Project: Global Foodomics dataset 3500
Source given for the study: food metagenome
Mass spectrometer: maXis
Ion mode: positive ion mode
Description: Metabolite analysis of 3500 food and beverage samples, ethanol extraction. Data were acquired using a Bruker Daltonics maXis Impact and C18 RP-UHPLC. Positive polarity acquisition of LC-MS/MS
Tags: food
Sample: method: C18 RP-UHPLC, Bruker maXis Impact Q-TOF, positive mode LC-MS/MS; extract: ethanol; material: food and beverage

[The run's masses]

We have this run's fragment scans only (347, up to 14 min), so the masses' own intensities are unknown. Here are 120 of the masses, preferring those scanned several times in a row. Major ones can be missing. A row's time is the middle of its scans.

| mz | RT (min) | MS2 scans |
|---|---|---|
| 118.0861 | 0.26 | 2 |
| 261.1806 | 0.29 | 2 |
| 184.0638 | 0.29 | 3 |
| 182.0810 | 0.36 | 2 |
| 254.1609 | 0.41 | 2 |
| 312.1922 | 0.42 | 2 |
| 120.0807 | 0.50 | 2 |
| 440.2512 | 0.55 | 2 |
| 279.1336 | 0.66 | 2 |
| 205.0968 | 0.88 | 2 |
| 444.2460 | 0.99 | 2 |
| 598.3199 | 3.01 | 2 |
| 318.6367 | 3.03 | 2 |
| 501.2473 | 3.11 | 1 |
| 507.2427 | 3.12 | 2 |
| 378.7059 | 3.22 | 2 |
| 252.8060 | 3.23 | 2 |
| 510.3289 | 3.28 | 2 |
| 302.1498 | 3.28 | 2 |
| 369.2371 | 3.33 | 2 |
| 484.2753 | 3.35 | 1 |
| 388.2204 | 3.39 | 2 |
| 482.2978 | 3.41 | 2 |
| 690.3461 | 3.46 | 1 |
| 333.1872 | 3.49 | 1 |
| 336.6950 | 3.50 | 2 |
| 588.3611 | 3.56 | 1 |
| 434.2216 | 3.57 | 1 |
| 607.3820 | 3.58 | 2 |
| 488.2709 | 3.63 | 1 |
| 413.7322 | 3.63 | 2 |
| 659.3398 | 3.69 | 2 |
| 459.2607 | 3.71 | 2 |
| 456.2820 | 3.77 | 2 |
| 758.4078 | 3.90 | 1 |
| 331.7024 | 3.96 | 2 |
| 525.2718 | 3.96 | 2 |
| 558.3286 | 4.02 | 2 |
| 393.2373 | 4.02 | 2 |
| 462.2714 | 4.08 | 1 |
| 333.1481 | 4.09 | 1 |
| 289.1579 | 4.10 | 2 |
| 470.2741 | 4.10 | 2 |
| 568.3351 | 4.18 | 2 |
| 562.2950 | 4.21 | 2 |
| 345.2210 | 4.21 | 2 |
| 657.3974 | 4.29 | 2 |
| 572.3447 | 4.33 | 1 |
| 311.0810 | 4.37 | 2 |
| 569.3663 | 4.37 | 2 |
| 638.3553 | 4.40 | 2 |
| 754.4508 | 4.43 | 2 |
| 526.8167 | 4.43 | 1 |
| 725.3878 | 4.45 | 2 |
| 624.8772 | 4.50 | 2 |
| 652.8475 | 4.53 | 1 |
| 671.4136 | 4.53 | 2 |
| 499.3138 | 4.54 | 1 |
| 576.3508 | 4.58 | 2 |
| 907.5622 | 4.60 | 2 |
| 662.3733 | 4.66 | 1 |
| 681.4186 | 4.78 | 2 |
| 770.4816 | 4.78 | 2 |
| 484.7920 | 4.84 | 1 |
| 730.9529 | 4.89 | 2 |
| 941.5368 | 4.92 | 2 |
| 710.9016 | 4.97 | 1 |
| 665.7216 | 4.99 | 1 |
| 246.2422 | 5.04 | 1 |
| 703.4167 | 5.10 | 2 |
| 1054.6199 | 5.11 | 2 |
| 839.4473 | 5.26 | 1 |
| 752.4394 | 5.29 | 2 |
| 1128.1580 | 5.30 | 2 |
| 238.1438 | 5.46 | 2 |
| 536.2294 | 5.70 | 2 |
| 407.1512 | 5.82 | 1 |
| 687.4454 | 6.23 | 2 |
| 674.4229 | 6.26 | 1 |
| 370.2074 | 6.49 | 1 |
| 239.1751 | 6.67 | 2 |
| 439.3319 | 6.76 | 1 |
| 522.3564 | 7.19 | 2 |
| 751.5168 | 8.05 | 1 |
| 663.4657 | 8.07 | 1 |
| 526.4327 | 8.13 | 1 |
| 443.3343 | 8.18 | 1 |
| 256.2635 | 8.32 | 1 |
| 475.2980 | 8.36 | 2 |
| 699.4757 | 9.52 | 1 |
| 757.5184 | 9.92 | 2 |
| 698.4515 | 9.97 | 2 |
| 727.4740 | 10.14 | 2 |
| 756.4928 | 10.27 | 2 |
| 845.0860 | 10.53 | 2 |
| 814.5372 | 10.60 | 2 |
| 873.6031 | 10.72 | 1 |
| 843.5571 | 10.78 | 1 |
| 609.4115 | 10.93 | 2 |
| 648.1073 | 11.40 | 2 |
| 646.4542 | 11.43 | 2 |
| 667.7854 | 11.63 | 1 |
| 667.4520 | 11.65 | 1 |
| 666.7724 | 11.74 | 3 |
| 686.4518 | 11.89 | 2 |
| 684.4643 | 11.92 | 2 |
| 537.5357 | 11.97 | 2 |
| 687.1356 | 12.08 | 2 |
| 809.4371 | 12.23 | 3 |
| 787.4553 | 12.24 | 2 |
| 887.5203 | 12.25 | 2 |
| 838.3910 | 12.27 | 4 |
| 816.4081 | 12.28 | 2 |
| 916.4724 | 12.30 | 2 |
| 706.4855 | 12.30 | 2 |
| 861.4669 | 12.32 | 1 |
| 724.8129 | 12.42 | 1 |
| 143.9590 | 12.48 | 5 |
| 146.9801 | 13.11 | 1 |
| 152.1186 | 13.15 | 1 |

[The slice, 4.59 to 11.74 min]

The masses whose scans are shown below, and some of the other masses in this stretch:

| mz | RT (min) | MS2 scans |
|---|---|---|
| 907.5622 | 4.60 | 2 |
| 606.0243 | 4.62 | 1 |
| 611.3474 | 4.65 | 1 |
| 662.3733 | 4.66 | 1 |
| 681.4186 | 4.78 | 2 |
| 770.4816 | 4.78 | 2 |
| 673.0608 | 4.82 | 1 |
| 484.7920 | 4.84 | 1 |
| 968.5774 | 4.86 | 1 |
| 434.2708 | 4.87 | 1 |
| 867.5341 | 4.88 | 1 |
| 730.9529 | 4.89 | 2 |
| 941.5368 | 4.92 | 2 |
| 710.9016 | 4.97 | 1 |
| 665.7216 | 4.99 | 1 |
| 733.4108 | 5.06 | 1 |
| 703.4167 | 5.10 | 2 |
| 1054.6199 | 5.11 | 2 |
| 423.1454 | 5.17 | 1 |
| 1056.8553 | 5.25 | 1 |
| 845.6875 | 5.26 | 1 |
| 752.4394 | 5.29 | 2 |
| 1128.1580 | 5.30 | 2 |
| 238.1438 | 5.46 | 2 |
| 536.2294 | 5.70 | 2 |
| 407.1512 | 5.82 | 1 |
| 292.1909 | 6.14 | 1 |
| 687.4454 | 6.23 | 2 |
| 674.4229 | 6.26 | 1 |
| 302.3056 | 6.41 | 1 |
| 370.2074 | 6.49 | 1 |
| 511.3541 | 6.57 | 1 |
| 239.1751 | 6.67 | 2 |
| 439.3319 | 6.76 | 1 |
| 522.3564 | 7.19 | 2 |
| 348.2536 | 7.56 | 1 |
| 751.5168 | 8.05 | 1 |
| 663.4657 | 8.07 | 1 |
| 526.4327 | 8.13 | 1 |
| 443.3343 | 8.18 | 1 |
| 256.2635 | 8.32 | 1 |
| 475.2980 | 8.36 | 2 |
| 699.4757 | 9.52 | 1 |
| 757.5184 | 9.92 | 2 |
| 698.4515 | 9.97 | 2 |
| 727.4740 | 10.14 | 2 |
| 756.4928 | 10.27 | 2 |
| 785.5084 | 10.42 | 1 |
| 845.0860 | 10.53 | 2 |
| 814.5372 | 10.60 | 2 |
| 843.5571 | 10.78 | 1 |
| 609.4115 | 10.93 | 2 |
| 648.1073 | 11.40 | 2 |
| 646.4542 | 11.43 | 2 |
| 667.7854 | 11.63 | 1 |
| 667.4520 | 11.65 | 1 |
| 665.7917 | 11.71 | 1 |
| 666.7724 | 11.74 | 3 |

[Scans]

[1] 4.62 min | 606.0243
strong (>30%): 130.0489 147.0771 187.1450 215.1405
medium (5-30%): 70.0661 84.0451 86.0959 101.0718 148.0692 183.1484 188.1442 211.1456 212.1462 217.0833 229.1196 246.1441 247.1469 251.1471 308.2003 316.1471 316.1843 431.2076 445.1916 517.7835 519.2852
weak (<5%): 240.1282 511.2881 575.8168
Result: By mass alone: 101.0718 C4H9N2O+, 86.0959 C5H12N+, 84.0451 C4H6NO+.

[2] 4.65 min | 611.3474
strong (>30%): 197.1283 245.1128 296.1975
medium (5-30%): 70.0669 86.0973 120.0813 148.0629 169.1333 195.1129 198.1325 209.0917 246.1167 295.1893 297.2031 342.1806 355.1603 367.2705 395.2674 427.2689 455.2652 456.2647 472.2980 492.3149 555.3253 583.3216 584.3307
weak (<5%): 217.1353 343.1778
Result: By mass alone: 120.0813 C8H10N+, 86.0973 C5H12N+.

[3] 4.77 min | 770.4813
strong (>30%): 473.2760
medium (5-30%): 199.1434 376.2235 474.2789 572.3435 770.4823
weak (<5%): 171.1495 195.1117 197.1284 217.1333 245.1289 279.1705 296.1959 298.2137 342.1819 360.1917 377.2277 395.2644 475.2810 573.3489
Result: C40H64N7O8+; most likely C40H63N7O8 as [M+H]+. No structure assigned. Estimated probability 0.96. Likely class: Polypeptides.
Possible structures for C40H63N7O8 [M+H]+ (probability):
  CC(C)CC(NC(=O)C(Cc1ccccc1)NC(=O)C1CCCN1C(=O)C1CCCN1C(=O)C(NC(=O)C(NC(=O)C(N)C(C)C)C(C)C)C(C)C)C(=O)O (in silico) 0.15
  other 0.85
Fragment ions:
  m/z 770.4823 precursor
  m/z 473.2760 C25H37N4O5+
  m/z 245.1289 C14H17N2O2+
  m/z 199.1434 C10H19N2O2+

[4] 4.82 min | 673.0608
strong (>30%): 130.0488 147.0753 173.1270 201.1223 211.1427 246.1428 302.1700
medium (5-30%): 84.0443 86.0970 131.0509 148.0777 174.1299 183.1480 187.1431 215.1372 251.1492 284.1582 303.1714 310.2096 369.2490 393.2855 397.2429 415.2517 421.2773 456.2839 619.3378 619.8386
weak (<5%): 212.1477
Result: By mass alone: 86.0970 C5H12N+, 84.0443 C4H6NO+.

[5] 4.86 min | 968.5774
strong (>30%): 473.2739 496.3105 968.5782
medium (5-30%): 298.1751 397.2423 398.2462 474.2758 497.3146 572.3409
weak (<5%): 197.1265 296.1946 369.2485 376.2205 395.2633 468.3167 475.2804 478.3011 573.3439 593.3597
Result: C49H78N9O11+; most likely C49H77N9O11 as [M+H]+. No structure assigned. A better scan would help confirm this. Estimated probability 0.80.
Possible structures for C49H77N9O11 [M+H]+ (probability):
  CC(C)CC(NC(=O)C(Cc1ccccc1)NC(=O)C1CCCN1C(=O)C1CCCN1C(=O)C(NC(=O)C(NC(=O)C(NC(=O)C1CCCN1C(=O)C(N)C(C)O)C(C)C)C(C)C)C(C)C)C(=O)O 0.28
  other 0.72

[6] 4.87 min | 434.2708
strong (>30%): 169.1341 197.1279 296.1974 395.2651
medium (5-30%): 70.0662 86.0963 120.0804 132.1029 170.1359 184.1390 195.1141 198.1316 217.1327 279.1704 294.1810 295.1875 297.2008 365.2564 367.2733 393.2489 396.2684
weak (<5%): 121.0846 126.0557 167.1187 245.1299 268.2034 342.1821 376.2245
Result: By mass alone: 169.1341 C9H17N2O+, 132.1029 C6H14NO2+, 120.0804 C8H10N+, 86.0963 C5H12N+.

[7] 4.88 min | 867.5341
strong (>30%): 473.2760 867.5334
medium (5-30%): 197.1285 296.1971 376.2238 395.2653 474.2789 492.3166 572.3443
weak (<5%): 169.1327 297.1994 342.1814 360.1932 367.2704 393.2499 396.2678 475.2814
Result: C45H71N8O9+; most likely C45H70N8O9 as [M+H]+. No structure assigned. Estimated probability 0.81.
Fragment ions:
  m/z 867.5334 precursor
  m/z 572.3443 C30H46N5O6+
  m/z 296.1971 C15H26N3O3+
  m/z 197.1285 C10H17N2O2+
  m/z 169.1327 C9H17N2O+

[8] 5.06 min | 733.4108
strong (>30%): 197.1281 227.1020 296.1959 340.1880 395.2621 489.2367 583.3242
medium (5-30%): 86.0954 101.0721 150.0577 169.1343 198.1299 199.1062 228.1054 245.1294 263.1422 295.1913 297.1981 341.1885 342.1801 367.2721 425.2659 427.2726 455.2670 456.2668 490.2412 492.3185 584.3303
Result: By mass alone: 169.1343 C9H17N2O+.

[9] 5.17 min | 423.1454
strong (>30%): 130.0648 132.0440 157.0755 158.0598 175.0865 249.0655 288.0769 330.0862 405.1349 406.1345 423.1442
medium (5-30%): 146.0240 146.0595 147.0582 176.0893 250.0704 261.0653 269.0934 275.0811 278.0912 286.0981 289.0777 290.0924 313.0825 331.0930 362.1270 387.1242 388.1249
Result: C25H19N4O3+; most likely C25H18N4O3 as [M+H]+. No structure assigned. Estimated probability 0.91.
Possible structures for C25H18N4O3 [M+H]+ (probability):
  Asperlicin E, O=C1c2ccccc2-n2c(nc3ccccc3c2=O)C2CC3(O)c4ccccc4NC3N12 0.44
  O=C1NC(CC23OC2Nc2ccccc23)c2nc3ccccc3c(=O)n2-c2ccccc21 0.12
  other 0.44
Fragment ions:
  m/z 423.1442 precursor
  m/z 405.1349 C25H17N4O2+ (loss of H2O)
  m/z 387.1242 C25H15N4O+ (loss of 2 H2O)
  m/z 362.1270 C24H16N3O+ (loss of CH3NO2)
  m/z 330.0862 C19H12N3O3+ (loss of C6H7N)
  m/z 290.0924 C17H12N3O2+ (loss of C8H7NO)
  m/z 288.0769 C17H10N3O2+ (loss of C8H9NO)
  m/z 286.0981 C18H12N3O+ (loss of C7H7NO2)
  m/z 278.0912 C16H12N3O2+ (loss of C9H7NO)
  m/z 275.0811 C17H11N2O2+ (loss of C8H8N2O)
  m/z 269.0934 C15H13N2O3+ (loss of C10H6N2)
  m/z 261.0653 C16H9N2O2+ (loss of C9H10N2O)
  m/z 249.0655 C15H9N2O2+ (loss of C10H10N2O)
  m/z 175.0865 C10H11N2O+
  m/z 158.0598 C10H8NO+
  m/z 157.0755 C10H9N2+
  m/z 146.0595 C9H8NO+
  m/z 132.0440 C8H6NO+
  m/z 130.0648 C9H8N+

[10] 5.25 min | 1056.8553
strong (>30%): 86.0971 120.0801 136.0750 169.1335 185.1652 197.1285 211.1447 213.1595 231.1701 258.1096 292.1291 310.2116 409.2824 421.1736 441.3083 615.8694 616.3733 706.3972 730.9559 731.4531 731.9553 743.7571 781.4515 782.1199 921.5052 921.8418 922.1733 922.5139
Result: By mass alone: 120.0801 C8H10N+, 86.0971 C5H12N+.

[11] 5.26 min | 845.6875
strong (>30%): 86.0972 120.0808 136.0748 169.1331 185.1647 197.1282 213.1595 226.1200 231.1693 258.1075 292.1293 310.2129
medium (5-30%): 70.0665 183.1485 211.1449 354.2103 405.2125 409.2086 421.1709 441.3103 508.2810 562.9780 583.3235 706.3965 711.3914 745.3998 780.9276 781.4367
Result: By mass alone: 120.0808 C8H10N+, 86.0972 C5H12N+.

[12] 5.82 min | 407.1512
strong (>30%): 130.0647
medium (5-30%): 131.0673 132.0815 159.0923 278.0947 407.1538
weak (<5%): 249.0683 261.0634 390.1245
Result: C25H19N4O2+; most likely C25H18N4O2 as [M+H]+. No structure assigned. Estimated probability 0.76. Likely class: Pyrimidodiazepines.
Possible structures for C25H18N4O2 [M+H]+ (probability):
  Asperlicin C, O=C1NC(Cc2c[nH]c3ccccc23)c2nc3ccccc3c(=O)n2-c2ccccc21 0.49
  O=C1c2ccccc2-n2c(nc3ccccc3c2=O)C2CC3c4ccccc4NC3N12 (in silico) 0.03
  other 0.48
Fragment ions:
  m/z 407.1538 precursor
  m/z 390.1245 C25H16N3O2+ (loss of NH3)
  m/z 278.0947 C21H12N+ (loss of C4H7N3O2)
  m/z 159.0923 C10H11N2+
  m/z 132.0815 C9H10N+
  m/z 130.0647 C9H8N+

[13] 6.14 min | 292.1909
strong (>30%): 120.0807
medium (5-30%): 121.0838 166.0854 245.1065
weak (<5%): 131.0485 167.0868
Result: Putatively Phe-C8:0 (C17H25NO3, [M+H]+): CCCCCCCC(=O)NC(Cc1ccccc1)C(=O)O.
Fragment ions:
  m/z 166.0854 C9H12NO2+ from *NC(Cc1ccccc1)C(=O)O
  m/z 131.0485 C9H7O+ (loss of C8H19NO2)
  m/z 120.0807 C8H10N+ phenylalanine immonium

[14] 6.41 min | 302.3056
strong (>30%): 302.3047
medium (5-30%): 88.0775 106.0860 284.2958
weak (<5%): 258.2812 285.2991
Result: Ion formula C18H40NO2+; adduct and structure open. Estimated probability 1.00.
Fragment ions:
  m/z 302.3047 precursor
  m/z 284.2958 C18H38NO+ (loss of H2O)

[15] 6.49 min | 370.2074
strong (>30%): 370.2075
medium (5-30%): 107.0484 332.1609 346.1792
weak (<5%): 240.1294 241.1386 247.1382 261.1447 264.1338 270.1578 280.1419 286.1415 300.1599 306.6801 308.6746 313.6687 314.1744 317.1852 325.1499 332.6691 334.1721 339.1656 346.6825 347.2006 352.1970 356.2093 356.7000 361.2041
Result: Losses from the precursor: H2O to 352.1970, CH5N to 339.1656, C2H7N to 325.1499.

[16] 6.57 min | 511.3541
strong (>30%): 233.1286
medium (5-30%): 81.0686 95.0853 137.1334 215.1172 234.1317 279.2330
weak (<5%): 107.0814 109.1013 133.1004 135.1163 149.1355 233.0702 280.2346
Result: By mass alone: 137.1334 C10H17+, 95.0853 C7H11+.

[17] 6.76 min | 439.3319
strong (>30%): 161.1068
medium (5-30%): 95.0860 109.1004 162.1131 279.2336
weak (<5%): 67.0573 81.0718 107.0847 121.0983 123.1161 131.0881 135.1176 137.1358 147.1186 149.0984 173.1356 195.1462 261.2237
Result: By mass alone: 161.1068 C10H13N2+, 109.1004 C8H13+, 95.0860 C7H11+.

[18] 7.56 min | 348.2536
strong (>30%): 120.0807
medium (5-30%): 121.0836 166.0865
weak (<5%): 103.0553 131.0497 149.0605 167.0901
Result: N-Dodecanoylphenylalanine, C21H33NO3, [M+H]+, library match (level 2). SMILES CCCCCCCCCCCC(=O)NC(Cc1ccccc1)C(=O)O Chain isomers are possible.
Fragment ions:
  m/z 166.0865 C9H12NO2+ (loss of C12H22O)
  m/z 149.0605 C9H9O2+ (loss of C12H25NO)
  m/z 131.0497 C9H7O+
  m/z 120.0807 C8H10N+

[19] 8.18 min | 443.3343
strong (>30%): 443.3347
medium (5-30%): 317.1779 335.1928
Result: Ion formula C23H48NaO6+; adduct and structure open. This ion alone may not settle the call.

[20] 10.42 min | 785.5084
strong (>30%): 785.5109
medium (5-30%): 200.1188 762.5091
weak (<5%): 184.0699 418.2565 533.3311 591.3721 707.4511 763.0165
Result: A weak lead: PS 35:5, C41H70NO10P, [M+NH4]+. Estimated probability 0.60.

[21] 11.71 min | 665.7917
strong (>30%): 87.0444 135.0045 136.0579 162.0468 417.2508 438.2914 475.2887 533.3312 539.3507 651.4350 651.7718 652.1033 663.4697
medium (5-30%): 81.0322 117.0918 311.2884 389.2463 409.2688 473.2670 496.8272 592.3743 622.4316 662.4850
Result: By mass alone: 117.0918 C6H13O2+, 87.0444 C4H7O2+.

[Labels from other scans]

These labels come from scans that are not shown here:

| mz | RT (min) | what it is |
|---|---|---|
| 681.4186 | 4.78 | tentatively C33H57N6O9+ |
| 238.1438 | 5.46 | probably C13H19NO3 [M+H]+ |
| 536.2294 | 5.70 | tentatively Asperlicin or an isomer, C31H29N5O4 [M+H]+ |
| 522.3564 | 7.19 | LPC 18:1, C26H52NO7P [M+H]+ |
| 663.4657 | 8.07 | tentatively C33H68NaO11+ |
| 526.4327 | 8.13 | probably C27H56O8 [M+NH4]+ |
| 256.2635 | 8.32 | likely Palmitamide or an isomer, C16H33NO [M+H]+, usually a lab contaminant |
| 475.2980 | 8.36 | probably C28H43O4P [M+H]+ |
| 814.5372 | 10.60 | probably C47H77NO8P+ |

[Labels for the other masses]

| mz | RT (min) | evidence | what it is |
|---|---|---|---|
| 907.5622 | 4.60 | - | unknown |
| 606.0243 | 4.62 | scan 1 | unknown |
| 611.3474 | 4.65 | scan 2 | unknown |
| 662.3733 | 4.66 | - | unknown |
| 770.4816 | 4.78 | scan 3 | probably C40H63N7O8 [M+H]+ |
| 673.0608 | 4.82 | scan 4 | unknown |
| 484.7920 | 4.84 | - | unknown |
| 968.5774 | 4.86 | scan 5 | probably C49H77N9O11 [M+H]+ |
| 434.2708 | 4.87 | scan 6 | unknown |
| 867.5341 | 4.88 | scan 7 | probably C45H70N8O9 [M+H]+ |
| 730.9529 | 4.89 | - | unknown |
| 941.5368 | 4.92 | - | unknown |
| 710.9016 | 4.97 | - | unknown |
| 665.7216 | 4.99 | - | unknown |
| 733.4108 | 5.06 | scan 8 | unknown |
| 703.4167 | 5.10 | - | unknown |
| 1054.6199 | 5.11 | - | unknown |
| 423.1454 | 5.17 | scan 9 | probably C25H18N4O3 [M+H]+ |
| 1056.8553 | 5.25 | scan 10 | unknown |
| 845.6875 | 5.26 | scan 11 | unknown |
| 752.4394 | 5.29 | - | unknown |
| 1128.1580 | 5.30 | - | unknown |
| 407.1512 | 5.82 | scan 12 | probably C25H18N4O2 [M+H]+ |
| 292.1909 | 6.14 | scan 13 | putatively Phe-C8:0, C17H25NO3 [M+H]+ |
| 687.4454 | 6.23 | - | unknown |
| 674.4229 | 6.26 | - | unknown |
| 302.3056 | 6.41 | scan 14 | C18H40NO2+ |
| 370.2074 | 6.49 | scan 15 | unknown |
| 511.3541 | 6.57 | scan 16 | unknown |
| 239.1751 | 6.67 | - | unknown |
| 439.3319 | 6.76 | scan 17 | unknown |
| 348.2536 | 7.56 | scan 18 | putatively N-Dodecanoylphenylalanine or an isomer, C21H33NO3 [M+H]+ |
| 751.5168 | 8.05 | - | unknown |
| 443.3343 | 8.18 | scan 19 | probably C23H48NaO6+ |
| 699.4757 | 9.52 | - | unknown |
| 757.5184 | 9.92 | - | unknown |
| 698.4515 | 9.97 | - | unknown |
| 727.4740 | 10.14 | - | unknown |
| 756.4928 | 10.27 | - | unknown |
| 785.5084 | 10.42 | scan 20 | tentatively PS 35:5, C41H70NO10P [M+NH4]+ |
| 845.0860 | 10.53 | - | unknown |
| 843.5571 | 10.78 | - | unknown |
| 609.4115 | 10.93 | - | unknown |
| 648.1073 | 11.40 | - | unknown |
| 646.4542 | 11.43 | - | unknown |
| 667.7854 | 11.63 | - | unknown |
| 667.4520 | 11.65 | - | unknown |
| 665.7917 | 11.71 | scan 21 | unknown |
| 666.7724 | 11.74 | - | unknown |